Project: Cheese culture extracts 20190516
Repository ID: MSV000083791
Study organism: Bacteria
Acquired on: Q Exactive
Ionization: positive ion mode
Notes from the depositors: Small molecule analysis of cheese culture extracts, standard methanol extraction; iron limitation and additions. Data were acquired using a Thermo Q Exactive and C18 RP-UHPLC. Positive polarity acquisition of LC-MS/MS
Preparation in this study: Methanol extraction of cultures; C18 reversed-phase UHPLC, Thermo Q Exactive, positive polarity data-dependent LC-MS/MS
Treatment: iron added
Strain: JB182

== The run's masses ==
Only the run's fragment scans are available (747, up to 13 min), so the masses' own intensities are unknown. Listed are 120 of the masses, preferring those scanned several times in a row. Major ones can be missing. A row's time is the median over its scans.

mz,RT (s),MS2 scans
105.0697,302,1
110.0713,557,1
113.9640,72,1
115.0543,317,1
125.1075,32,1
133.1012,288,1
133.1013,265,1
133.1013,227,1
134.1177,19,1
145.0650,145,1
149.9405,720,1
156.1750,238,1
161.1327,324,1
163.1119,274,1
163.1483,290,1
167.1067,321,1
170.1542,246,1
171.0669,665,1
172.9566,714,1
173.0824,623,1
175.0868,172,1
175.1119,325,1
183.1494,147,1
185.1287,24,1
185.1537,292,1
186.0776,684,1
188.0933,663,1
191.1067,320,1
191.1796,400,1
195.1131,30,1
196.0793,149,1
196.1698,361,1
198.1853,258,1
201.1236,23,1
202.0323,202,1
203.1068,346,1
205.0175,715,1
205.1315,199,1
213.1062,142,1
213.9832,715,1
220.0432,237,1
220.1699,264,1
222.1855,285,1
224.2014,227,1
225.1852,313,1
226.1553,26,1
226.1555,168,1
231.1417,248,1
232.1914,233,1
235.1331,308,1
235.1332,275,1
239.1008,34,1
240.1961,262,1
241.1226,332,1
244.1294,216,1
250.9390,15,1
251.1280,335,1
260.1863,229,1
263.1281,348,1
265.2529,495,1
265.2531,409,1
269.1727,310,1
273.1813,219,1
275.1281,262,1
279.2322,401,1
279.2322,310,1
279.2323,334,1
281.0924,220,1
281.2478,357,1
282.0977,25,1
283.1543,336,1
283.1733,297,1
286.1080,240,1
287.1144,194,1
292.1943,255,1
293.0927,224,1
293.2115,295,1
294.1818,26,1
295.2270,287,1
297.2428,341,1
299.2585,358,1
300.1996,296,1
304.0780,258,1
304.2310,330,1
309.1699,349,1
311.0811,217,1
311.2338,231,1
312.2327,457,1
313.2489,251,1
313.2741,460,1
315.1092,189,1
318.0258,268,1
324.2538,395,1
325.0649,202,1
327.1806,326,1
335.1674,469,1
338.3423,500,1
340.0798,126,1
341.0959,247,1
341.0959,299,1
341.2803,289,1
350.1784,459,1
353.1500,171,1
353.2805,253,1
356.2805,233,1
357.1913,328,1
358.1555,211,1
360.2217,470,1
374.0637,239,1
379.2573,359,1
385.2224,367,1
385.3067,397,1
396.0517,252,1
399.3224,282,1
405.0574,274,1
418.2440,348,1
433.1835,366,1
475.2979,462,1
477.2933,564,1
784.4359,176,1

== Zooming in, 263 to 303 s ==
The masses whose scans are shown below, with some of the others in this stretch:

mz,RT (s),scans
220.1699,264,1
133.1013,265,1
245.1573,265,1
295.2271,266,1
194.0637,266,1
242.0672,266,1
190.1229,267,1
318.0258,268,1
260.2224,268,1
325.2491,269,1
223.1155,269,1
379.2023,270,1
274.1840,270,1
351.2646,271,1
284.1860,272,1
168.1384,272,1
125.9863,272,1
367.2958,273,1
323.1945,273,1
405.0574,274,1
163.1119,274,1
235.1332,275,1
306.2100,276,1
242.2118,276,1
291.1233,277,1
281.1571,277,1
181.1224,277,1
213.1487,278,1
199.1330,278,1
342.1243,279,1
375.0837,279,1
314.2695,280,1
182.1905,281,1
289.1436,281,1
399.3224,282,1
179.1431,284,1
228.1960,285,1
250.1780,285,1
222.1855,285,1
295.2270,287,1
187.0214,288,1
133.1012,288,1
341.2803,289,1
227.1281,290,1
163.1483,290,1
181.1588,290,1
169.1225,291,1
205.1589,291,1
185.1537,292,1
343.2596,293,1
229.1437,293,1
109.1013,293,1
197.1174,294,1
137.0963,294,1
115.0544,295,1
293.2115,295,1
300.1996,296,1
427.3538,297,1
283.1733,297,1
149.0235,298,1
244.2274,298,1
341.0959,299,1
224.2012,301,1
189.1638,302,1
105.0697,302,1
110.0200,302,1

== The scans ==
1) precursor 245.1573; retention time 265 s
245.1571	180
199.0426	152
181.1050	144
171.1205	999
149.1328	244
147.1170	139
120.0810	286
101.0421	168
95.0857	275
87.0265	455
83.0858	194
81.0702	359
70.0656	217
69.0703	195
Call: Small ions: 95.0857 C7H11+, 83.0858 C6H11+, 81.0702 C6H9+, 69.0703 C5H9+.

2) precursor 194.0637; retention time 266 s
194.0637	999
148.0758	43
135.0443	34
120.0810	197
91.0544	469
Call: Composition C10H12NOS+; not identified further. Estimated probability 0.98.
Peak formulas, by exact mass:
  m/z 91.0544 C7H7+
  m/z 120.0810 C8H10N+ (loss of C2H2OS)
  m/z 148.0758 C9H10NO+ (loss of CH2S)
  m/z 194.0637 precursor

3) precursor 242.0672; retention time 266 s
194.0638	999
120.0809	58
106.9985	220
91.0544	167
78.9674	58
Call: C11H16NOS2+; most likely C11H15NOS2 as [M+H]+. No structure assigned. Estimated probability 0.98.
Peak formulas, by exact mass:
  m/z 78.9674 CH3S2+
  m/z 91.0544 C7H7+
  m/z 106.9985 C3H7S2+
  m/z 120.0809 C8H10N+
  m/z 194.0638 C10H12NOS+ (loss of CH4S)
Possible structures for C11H15NOS2 [M+H]+ (probability):
  CSSCCNC(=O)Cc1ccccc1 (in silico): 21%
  not listed: 79%

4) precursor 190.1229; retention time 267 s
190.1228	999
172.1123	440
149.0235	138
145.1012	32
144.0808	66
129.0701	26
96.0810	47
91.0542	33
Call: C12H16NO+; most likely C12H15NO as [M+H]+. No structure assigned. Estimated probability 0.92.
Peak formulas, by exact mass:
  m/z 91.0542 C7H7+ (loss of C5H9NO)
  m/z 96.0810 C6H10N+ (loss of C6H6O)
  m/z 129.0701 C10H9+ (loss of C2H7NO)
  m/z 144.0808 C10H10N+ (loss of C2H6O)
  m/z 145.1012 C11H13+ (loss of CH3NO)
  m/z 172.1123 C12H14N+ (loss of H2O)
  m/z 190.1228 precursor
Possible structures for C12H15NO [M+H]+ (probability):
  2-amino-1,2,3,3a,4,5-hexahydroacenaphthylen-1-ol, NC1C(O)c2cccc3c2C1CCC3: 5%
  phenyl(piperidin-4-yl)methanone, O=C(c1ccccc1)C1CCNCC1: 4%
  3-(1H-indol-3-yl)butan-1-ol, CC(CCO)c1c[nH]c2ccccc12: 3%
  not listed: 88%

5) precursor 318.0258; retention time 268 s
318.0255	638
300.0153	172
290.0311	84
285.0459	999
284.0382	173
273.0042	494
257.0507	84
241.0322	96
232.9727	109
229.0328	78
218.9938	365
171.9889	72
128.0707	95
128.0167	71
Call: Ion formula probably C15H12NO3S2+. Estimated probability 0.66.
Peak formulas, by exact mass:
  m/z 128.0167 C5H6NOS+
  m/z 171.9889 C6H6NOS2+
  m/z 218.9938 C11H7OS2+ (loss of C4H5NO2)
  m/z 229.0328 C13H9O2S+ (loss of C2H3NOS)
  m/z 241.0322 C14H9O2S+ (loss of CH3NOS)
  m/z 273.0042 C14H9O2S2+ (loss of CH3NO)
  m/z 284.0382 C15H10NO3S+ (loss of H2S)
  m/z 285.0459 C15H11NO3S+•
  m/z 290.0311 C14H12NO2S2+ (loss of CO)
  m/z 300.0153 C15H10NO2S2+ (loss of H2O)
  m/z 318.0255 precursor

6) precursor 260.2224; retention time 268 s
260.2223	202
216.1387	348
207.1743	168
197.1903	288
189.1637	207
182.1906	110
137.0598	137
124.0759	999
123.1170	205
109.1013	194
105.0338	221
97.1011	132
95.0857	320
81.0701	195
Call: Composition C14H30NO3+; not identified further. Estimated probability 0.99.
Peak formulas, by exact mass:
  m/z 81.0701 C6H9+
  m/z 95.0857 C7H11+
  m/z 97.1011 C7H13+
  m/z 109.1013 C8H13+
  m/z 123.1170 C9H15+
  m/z 124.0759 C7H10NO+
  m/z 182.1906 C12H24N+ (loss of C2H6O3)
  m/z 189.1637 C14H21+
  m/z 197.1903 C13H25O+ (loss of CH5NO2)
  m/z 207.1743 C14H23O+ (loss of 2 H2O + NH3)
  m/z 260.2223 precursor

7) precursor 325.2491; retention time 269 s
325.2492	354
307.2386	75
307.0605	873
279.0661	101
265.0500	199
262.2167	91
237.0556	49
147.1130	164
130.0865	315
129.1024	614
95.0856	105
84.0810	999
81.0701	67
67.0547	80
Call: C18H33N2O3+; most likely C18H32N2O3 as [M+H]+. No structure assigned. Estimated probability 0.87. Likely class: Carboxylic acids and derivatives.
Peak formulas, by exact mass:
  m/z 67.0547 C5H7+
  m/z 81.0701 C6H9+
  m/z 84.0810 C5H10N+
  m/z 95.0856 C7H11+
  m/z 129.1024 C6H13N2O+
  m/z 130.0865 C6H12NO2+
  m/z 147.1130 C6H15N2O2+
  m/z 262.2167 C17H28NO+ (loss of CH5NO2)
  m/z 307.2386 C18H31N2O2+ (loss of H2O)
  m/z 325.2492 precursor

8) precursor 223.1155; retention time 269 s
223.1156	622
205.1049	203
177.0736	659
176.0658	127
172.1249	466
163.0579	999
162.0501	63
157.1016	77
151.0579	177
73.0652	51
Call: Composition C13H19OS+; not identified further. Estimated probability 1.00. Likely class: Thiophenols.
Peak formulas, by exact mass:
  m/z 73.0652 C4H9O+
  m/z 151.0579 C9H11S+ (loss of C4H8O)
  m/z 157.1016 C12H13+
  m/z 163.0579 C10H11S+ (loss of C3H8O)
  m/z 172.1249 C13H16+•
  m/z 176.0658 C11H12S+•
  m/z 177.0736 C11H13S+ (loss of C2H6O)
  m/z 205.1049 C13H17S+ (loss of H2O)
  m/z 223.1156 precursor

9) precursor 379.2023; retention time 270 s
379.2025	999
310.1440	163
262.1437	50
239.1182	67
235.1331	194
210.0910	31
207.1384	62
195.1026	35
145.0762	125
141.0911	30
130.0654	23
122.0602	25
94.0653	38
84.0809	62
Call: Ion formula probably C23H27N2O3+. Estimated probability 0.54.
Peak formulas, by exact mass:
  m/z 84.0809 C5H10N+
  m/z 94.0653 C6H8N+
  m/z 122.0602 C7H8NO+
  m/z 130.0654 C9H8N+
  m/z 141.0911 C8H13O2+
  m/z 145.0762 C9H9N2+
  m/z 195.1026 C11H15O3+
  m/z 207.1384 C13H19O2+
  m/z 210.0910 C14H12NO+
  m/z 235.1331 C14H19O3+
  m/z 239.1182 C15H15N2O+
  m/z 262.1437 C15H20NO3+
  m/z 310.1440 C19H20NO3+ (loss of C4H7N)
  m/z 379.2025 precursor

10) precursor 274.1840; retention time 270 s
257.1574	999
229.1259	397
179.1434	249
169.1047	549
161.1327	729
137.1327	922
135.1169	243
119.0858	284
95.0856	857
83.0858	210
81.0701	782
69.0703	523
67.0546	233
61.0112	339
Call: Composition C14H28NO2S+; not identified further. Estimated probability 0.96.
Peak formulas, by exact mass:
  m/z 61.0112 C2H5S+
  m/z 67.0546 C5H7+
  m/z 69.0703 C5H9+
  m/z 81.0701 C6H9+
  m/z 83.0858 C6H11+
  m/z 95.0856 C7H11+
  m/z 119.0858 C9H11+
  m/z 135.1169 C10H15+
  m/z 137.1327 C10H17+
  m/z 161.1327 C12H17+
  m/z 169.1047 C10H17S+
  m/z 179.1434 C12H19O+
  m/z 229.1259 C12H21O2S+ (loss of C2H7N)
  m/z 257.1574 C14H25O2S+ (loss of NH3)

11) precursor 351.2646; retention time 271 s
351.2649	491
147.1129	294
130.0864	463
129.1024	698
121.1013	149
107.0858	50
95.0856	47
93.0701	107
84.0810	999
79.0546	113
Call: C20H35N2O3+; most likely C20H34N2O3 as [M+H]+. No structure assigned. Estimated probability 0.95. Likely class: Fatty Acyls.
Peak formulas, by exact mass:
  m/z 79.0546 C6H7+
  m/z 84.0810 C5H10N+
  m/z 93.0701 C7H9+
  m/z 95.0856 C7H11+
  m/z 107.0858 C8H11+
  m/z 121.1013 C9H13+
  m/z 129.1024 C6H13N2O+
  m/z 130.0864 C6H12NO2+
  m/z 147.1129 C6H15N2O2+
  m/z 351.2649 precursor

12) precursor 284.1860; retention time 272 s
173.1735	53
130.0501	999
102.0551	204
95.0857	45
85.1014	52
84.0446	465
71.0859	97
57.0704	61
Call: Likely Glu-C10:0, CCCCCCCCCC(=O)NC(CCC(=O)O)C(=O)O (C15H27NO5, [M+H-H2O]+). Estimated probability 0.90. Likely class: Carboxylic acids and derivatives.
Peak formulas, by exact mass:
  m/z 57.0704 C4H9+ from *CCCC
  m/z 71.0859 C5H11+ from *CCCCC
  m/z 84.0446 C4H6NO+
  m/z 85.1014 C6H13+ from *CCCCCC
  m/z 95.0857 C7H11+
  m/z 102.0551 C4H8NO2+
  m/z 130.0501 C5H8NO3+
Possible structures for C15H27NO5 [M+H-H2O]+ (probability):
  Glu-C10:0, CCCCCCCCCC(=O)NC(CCC(=O)O)C(=O)O: 90%
  not listed: 10%

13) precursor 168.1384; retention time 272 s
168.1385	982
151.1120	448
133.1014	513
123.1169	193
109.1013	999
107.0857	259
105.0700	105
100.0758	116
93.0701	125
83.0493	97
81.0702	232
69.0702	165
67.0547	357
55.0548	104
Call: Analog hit: 3-hydroxy-4-decenoic acid | CCCCCC=CC(O)CC(=O)O | [M+H-H2O]+ | delta -0.9840 | +HN -O. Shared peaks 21, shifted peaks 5. Ion formula C10H18NO+. Most simply O replaced by NH (such as acid to amide), position undetermined. The scaffold is a hypothesis.
Peak formulas, by exact mass:
  m/z 55.0548 C4H7+
  m/z 67.0547 C5H7+
  m/z 69.0702 C5H9+ (loss of C5H9NO)
  m/z 81.0702 C6H9+ (loss of C4H9NO)
  m/z 83.0493 C5H7O+ (loss of C5H11N)
  m/z 93.0701 C7H9+ (loss of C3H9NO)
  m/z 100.0758 C5H10NO+ (loss of C5H8)
  m/z 105.0700 C8H9+
  m/z 107.0857 C8H11+ (loss of C2H7NO)
  m/z 109.1013 C8H13+ (loss of C2H5NO)
  m/z 123.1169 C9H15+ (loss of CH3NO)
  m/z 133.1014 C10H13+ (loss of H2O + NH3)
  m/z 151.1120 C10H15O+ (loss of NH3)
  m/z 168.1385 precursor

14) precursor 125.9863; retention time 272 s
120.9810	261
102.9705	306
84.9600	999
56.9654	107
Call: Likely calcium adduct ion: CaC3H4NO2+. Estimated probability 0.65.

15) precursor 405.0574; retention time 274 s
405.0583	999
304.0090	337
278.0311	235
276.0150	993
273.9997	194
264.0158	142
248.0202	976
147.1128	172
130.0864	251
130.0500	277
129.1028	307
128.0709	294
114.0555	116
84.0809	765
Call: Candidate ion formulas, none certain: C9H19N4O10P2+ 0.15. Losses from the precursor: C5H7NO3 to 276.0150. Small ions: 147.1128 C6H15N2O2+, 130.0864 C6H12NO2+, 130.0500 C5H8NO3+, 129.1028 C6H13N2O+, 128.0709 C6H10NO2+, 114.0555 C5H8NO2+, 84.0809 C5H10N+. Possible markers: 84.0809 (lysine or pipecolate immonium).

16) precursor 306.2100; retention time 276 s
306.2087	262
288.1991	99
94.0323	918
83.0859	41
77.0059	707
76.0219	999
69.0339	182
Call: Candidate ion formulas, none certain: C15H32NO3S+ 0.88. If right, neutral C15H31NO3S, [M+H]+. If C15H32NO3S+: fragments: 288.1991 C15H30NO2S+, 94.0323 C2H8NOS+, 83.0859 C6H11+, 77.0059 C2H5OS+, 76.0219 C2H6NS+, 69.0339 C4H5O+.

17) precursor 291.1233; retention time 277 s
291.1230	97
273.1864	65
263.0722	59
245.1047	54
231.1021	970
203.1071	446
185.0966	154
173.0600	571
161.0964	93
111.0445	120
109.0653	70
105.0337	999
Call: C16H19O5+; most likely C16H18O5 as [M+H]+. No structure assigned. Estimated probability 0.73.
Peak formulas, by exact mass:
  m/z 105.0337 C7H5O+
  m/z 109.0653 C7H9O+
  m/z 111.0445 C6H7O2+
  m/z 161.0964 C11H13O+
  m/z 173.0600 C11H9O2+
  m/z 185.0966 C13H13O+
  m/z 203.1071 C13H15O2+ (loss of C3H4O3)
  m/z 231.1021 C14H15O3+ (loss of C2H4O2)
  m/z 291.1230 precursor

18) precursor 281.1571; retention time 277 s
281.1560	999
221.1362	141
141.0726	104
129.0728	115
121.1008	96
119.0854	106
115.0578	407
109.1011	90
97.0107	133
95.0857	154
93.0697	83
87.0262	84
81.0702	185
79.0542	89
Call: Ion formula probably C16H25O2S+. Estimated probability 0.55.
Peak formulas, by exact mass:
  m/z 79.0542 C6H7+
  m/z 81.0702 C6H9+
  m/z 87.0262 C4H7S+
  m/z 93.0697 C7H9+
  m/z 95.0857 C7H11+
  m/z 97.0107 C5H5S+
  m/z 109.1011 C8H13+
  m/z 115.0578 C6H11S+
  m/z 119.0854 C9H11+
  m/z 121.1008 C9H13+
  m/z 129.0728 C7H13S+
  m/z 141.0726 C8H13S+
  m/z 281.1560 precursor
Possible structures for C16H24O2S [M+H]+ (probability):
  C=C1CCCC2(C)CCC(C3(C)COC(=S)O3)CC12: 16%
  not listed: 84%

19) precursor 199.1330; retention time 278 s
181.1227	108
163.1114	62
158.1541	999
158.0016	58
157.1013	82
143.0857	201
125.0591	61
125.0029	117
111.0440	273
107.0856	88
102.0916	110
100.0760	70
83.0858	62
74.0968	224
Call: C11H19O3+; most likely C11H18O3 as [M+H]+. No structure assigned. Some main peaks are unassigned, so the spectrum may be mixed.

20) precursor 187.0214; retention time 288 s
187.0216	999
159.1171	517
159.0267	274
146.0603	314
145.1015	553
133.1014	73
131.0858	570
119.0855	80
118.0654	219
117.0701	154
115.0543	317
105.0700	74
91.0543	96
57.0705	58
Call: Losses from the precursor: CO to 159.0267. Small ions: 115.0543 C9H7+.

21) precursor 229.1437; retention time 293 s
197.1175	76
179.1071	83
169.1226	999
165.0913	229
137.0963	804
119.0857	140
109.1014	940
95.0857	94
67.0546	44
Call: C12H21O4+; most likely C12H20O4 as [M+H]+. No structure assigned. Estimated probability 0.97.
Peak formulas, by exact mass:
  m/z 67.0546 C5H7+
  m/z 95.0857 C7H11+
  m/z 109.1014 C8H13+
  m/z 119.0857 C9H11+
  m/z 137.0963 C9H13O+ (loss of C3H8O3)
  m/z 165.0913 C10H13O2+
  m/z 169.1226 C10H17O2+ (loss of C2H4O2)
  m/z 179.1071 C11H15O2+
  m/z 197.1175 C11H17O3+ (loss of CH4O)

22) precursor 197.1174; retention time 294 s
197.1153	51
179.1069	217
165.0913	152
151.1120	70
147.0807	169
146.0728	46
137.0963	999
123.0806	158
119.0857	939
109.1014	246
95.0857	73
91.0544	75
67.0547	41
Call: Composition C11H17O3+; not identified further. Estimated probability 1.00.
Peak formulas, by exact mass:
  m/z 67.0547 C5H7+
  m/z 91.0544 C7H7+
  m/z 95.0857 C7H11+
  m/z 109.1014 C8H13+ (loss of C3H4O3)
  m/z 119.0857 C9H11+ (loss of C2H6O3)
  m/z 123.0806 C8H11O+ (loss of C3H6O2)
  m/z 137.0963 C9H13O+ (loss of C2H4O2)
  m/z 147.0807 C10H11O+
  m/z 151.1120 C10H15O+ (loss of CH2O2)
  m/z 165.0913 C10H13O2+ (loss of CH4O)
  m/z 179.1069 C11H15O2+ (loss of H2O)
  m/z 197.1153 precursor

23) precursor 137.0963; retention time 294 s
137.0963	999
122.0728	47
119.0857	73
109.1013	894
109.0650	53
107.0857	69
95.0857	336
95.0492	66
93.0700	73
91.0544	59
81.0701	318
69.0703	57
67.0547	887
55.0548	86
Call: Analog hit: FA 9:2 | [M+H]+ | delta -18.0106 | -H2O. 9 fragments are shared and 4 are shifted. That gives C9H13O+. Reads as water lost: an anhydro form, or an in-source dehydration ion of the same compound. Treat the relationship as a lead only.
Peak formulas, by exact mass:
  m/z 55.0548 C4H7+ (loss of C5H6O)
  m/z 67.0547 C5H7+ (loss of C4H6O)
  m/z 69.0703 C5H9+ (loss of C4H4O)
  m/z 81.0701 C6H9+ (loss of C3H4O)
  m/z 91.0544 C7H7+ (loss of C2H6O)
  m/z 93.0700 C7H9+ (loss of C2H4O)
  m/z 95.0492 C6H7O+ (loss of C3H6)
  m/z 95.0857 C7H11+ (loss of C2H2O)
  m/z 107.0857 C8H11+ (loss of CH2O)
  m/z 109.0650 C7H9O+ (loss of C2H4)
  m/z 109.1013 C8H13+ (loss of CO)
  m/z 119.0857 C9H11+ (loss of H2O)
  m/z 137.0963 precursor

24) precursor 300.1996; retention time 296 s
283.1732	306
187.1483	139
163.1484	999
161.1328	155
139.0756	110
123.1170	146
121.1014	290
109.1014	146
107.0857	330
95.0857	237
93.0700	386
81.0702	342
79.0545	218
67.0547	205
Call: Composition C16H30NO2S+; not identified further. Estimated probability 0.93.
Peak formulas, by exact mass:
  m/z 67.0547 C5H7+
  m/z 79.0545 C6H7+
  m/z 81.0702 C6H9+
  m/z 93.0700 C7H9+
  m/z 95.0857 C7H11+
  m/z 107.0857 C8H11+
  m/z 109.1014 C8H13+
  m/z 121.1014 C9H13+
  m/z 123.1170 C9H15+
  m/z 139.0756 C8H11O2+
  m/z 161.1328 C12H17+
  m/z 163.1484 C12H19+
  m/z 187.1483 C14H19+
  m/z 283.1732 C16H27O2S+ (loss of NH3)

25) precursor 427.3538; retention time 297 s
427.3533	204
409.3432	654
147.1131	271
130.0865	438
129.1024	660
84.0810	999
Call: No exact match. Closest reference: 3-hydroxytetradecanoyl lysine, CCCCCCCCCCCC(O)CC(=O)NC(CCCCN)C(=O)O ([M+H]+ 373.3061), shifted by +54.0470 (+C4H6). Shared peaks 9, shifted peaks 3. So [M+H]+ of C24H46N2O4.
Peak formulas, by exact mass:
  m/z 84.0810 C5H10N+
  m/z 129.1024 C6H13N2O+
  m/z 130.0865 C6H12NO2+
  m/z 147.1131 C6H15N2O2+
  m/z 409.3432 C24H45N2O3+ (loss of H2O)
  m/z 427.3533 precursor

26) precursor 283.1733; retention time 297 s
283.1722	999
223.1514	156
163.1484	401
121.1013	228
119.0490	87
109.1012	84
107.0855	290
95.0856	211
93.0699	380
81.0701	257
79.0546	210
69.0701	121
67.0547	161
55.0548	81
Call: Composition C16H27O2S+; not identified further. This ion alone may not settle the call. Estimated probability 0.90.
Peak formulas, by exact mass:
  m/z 55.0548 C4H7+
  m/z 67.0547 C5H7+
  m/z 69.0701 C5H9+
  m/z 79.0546 C6H7+
  m/z 81.0701 C6H9+
  m/z 93.0699 C7H9+
  m/z 95.0856 C7H11+
  m/z 107.0855 C8H11+
  m/z 109.1012 C8H13+
  m/z 119.0490 C8H7O+
  m/z 121.1013 C9H13+
  m/z 163.1484 C12H19+
  m/z 223.1514 C14H23S+ (loss of C2H4O2)
  m/z 283.1722 precursor

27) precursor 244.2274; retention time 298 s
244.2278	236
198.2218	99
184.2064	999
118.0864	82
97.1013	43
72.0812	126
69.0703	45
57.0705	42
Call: C14H30NO2+; most likely C14H29NO2 as [M+H]+. No structure assigned. Estimated probability 0.97.
Peak formulas, by exact mass:
  m/z 57.0705 C4H9+
  m/z 69.0703 C5H9+
  m/z 72.0812 C4H10N+
  m/z 97.1013 C7H13+
  m/z 118.0864 C5H12NO2+
  m/z 184.2064 C12H26N+ (loss of C2H4O2)
  m/z 198.2218 C13H28N+ (loss of CH2O2)
  m/z 244.2278 precursor

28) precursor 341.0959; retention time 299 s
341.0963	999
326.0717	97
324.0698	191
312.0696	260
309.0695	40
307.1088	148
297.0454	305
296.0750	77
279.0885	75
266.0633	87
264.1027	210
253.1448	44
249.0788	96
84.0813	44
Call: C18H17N2O3S+; most likely C18H16N2O3S as [M+H]+. No structure assigned. Estimated probability 0.83.
Peak formulas, by exact mass:
  m/z 84.0813 C5H10N+
  m/z 249.0788 C16H11NO2+•
  m/z 264.1027 C17H14NO2+ (loss of CH3NOS)
  m/z 266.0633 C16H12NOS+ (loss of C2H5NO2)
  m/z 279.0885 C17H13NO3+•
  m/z 296.0750 C17H14NO2S+ (loss of CH3NO)
  m/z 297.0454 C16H11NO3S+•
  m/z 307.1088 C18H15N2O3+ (loss of H2S)
  m/z 309.0695 C17H13N2O2S+ (loss of CH4O)
  m/z 312.0696 C17H14NO3S+ (loss of CH3N)
  m/z 324.0698 C18H14NO3S+ (loss of NH3)
  m/z 326.0717 C17H14N2O3S+•
  m/z 341.0963 precursor

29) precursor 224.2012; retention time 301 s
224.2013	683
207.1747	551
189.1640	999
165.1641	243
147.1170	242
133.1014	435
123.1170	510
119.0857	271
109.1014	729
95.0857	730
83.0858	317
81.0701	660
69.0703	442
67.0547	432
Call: Composition C14H26NO+; not identified further. Estimated probability 0.98.
Peak formulas, by exact mass:
  m/z 67.0547 C5H7+
  m/z 69.0703 C5H9+
  m/z 81.0701 C6H9+
  m/z 83.0858 C6H11+
  m/z 95.0857 C7H11+
  m/z 109.1014 C8H13+
  m/z 119.0857 C9H11+
  m/z 123.1170 C9H15+
  m/z 147.1170 C11H15+
  m/z 165.1641 C12H21+ (loss of C2H5NO)
  m/z 189.1640 C14H21+ (loss of H2O + NH3)
  m/z 207.1747 C14H23O+ (loss of NH3)
  m/z 224.2013 precursor

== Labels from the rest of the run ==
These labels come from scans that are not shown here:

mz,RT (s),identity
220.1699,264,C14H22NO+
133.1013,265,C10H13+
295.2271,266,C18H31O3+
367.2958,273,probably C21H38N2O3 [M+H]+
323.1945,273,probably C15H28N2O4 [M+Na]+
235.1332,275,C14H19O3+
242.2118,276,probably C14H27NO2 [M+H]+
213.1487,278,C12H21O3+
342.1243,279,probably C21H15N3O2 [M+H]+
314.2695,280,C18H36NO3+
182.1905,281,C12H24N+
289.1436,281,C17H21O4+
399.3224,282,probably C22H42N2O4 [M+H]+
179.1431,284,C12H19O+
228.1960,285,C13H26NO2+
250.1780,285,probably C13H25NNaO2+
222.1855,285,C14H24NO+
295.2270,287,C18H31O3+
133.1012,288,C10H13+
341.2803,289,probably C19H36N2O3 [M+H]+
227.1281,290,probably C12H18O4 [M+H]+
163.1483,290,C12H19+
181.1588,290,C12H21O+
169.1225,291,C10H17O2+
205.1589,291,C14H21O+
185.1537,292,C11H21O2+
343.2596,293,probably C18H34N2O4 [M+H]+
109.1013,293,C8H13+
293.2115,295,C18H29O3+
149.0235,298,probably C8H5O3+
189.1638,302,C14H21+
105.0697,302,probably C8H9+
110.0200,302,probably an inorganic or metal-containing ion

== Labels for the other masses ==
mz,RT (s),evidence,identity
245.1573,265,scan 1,unknown
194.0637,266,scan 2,C10H12NOS+
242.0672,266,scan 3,probably C11H15NOS2 [M+H]+
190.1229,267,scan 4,probably C12H15NO [M+H]+
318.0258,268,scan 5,tentatively C15H12NO3S2+
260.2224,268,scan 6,C14H30NO3+
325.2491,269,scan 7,probably C18H32N2O3 [M+H]+
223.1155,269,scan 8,C13H19OS+
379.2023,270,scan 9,tentatively C23H27N2O3+
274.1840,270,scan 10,C14H28NO2S+
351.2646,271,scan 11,probably C20H34N2O3 [M+H]+
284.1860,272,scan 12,"likely Glu-C10:0, C15H27NO5 [M+H-H2O]+"
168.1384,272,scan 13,C10H18NO+
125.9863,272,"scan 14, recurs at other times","probably a calcium adduct ion (perhaps background, or a peak's tail)"
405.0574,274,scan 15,unknown
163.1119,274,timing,probably [M+H-2H2O]+ of the molecule that gives 199.1330 (C11H18O3)
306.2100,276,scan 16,unknown
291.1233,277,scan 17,probably C16H18O5 [M+H]+
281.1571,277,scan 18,tentatively C16H25O2S+
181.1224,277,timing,probably [M+H-H2O]+ of the molecule that gives 199.1330 (C11H18O3)
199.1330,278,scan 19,probably C11H18O3 [M+H]+ (the spectrum may be mixed)
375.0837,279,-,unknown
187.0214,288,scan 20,unknown
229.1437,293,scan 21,probably C12H20O4 [M+H]+
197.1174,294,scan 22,C11H17O3+
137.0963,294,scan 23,C9H13O+
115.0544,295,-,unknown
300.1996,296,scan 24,C16H30NO2S+
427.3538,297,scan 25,probably C24H46N2O4 [M+H]+
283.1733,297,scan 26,probably C16H27O2S+
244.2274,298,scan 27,probably C14H29NO2 [M+H]+
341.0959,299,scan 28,probably C18H16N2O3S [M+H]+
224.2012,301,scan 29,C14H26NO+

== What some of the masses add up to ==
- At 278 s, 3 masses probably come from one molecule, C11H18O3: 199.1330 [M+H]+, 181.1224 [M+H-H2O]+ and 163.1119 [M+H-2H2O]+.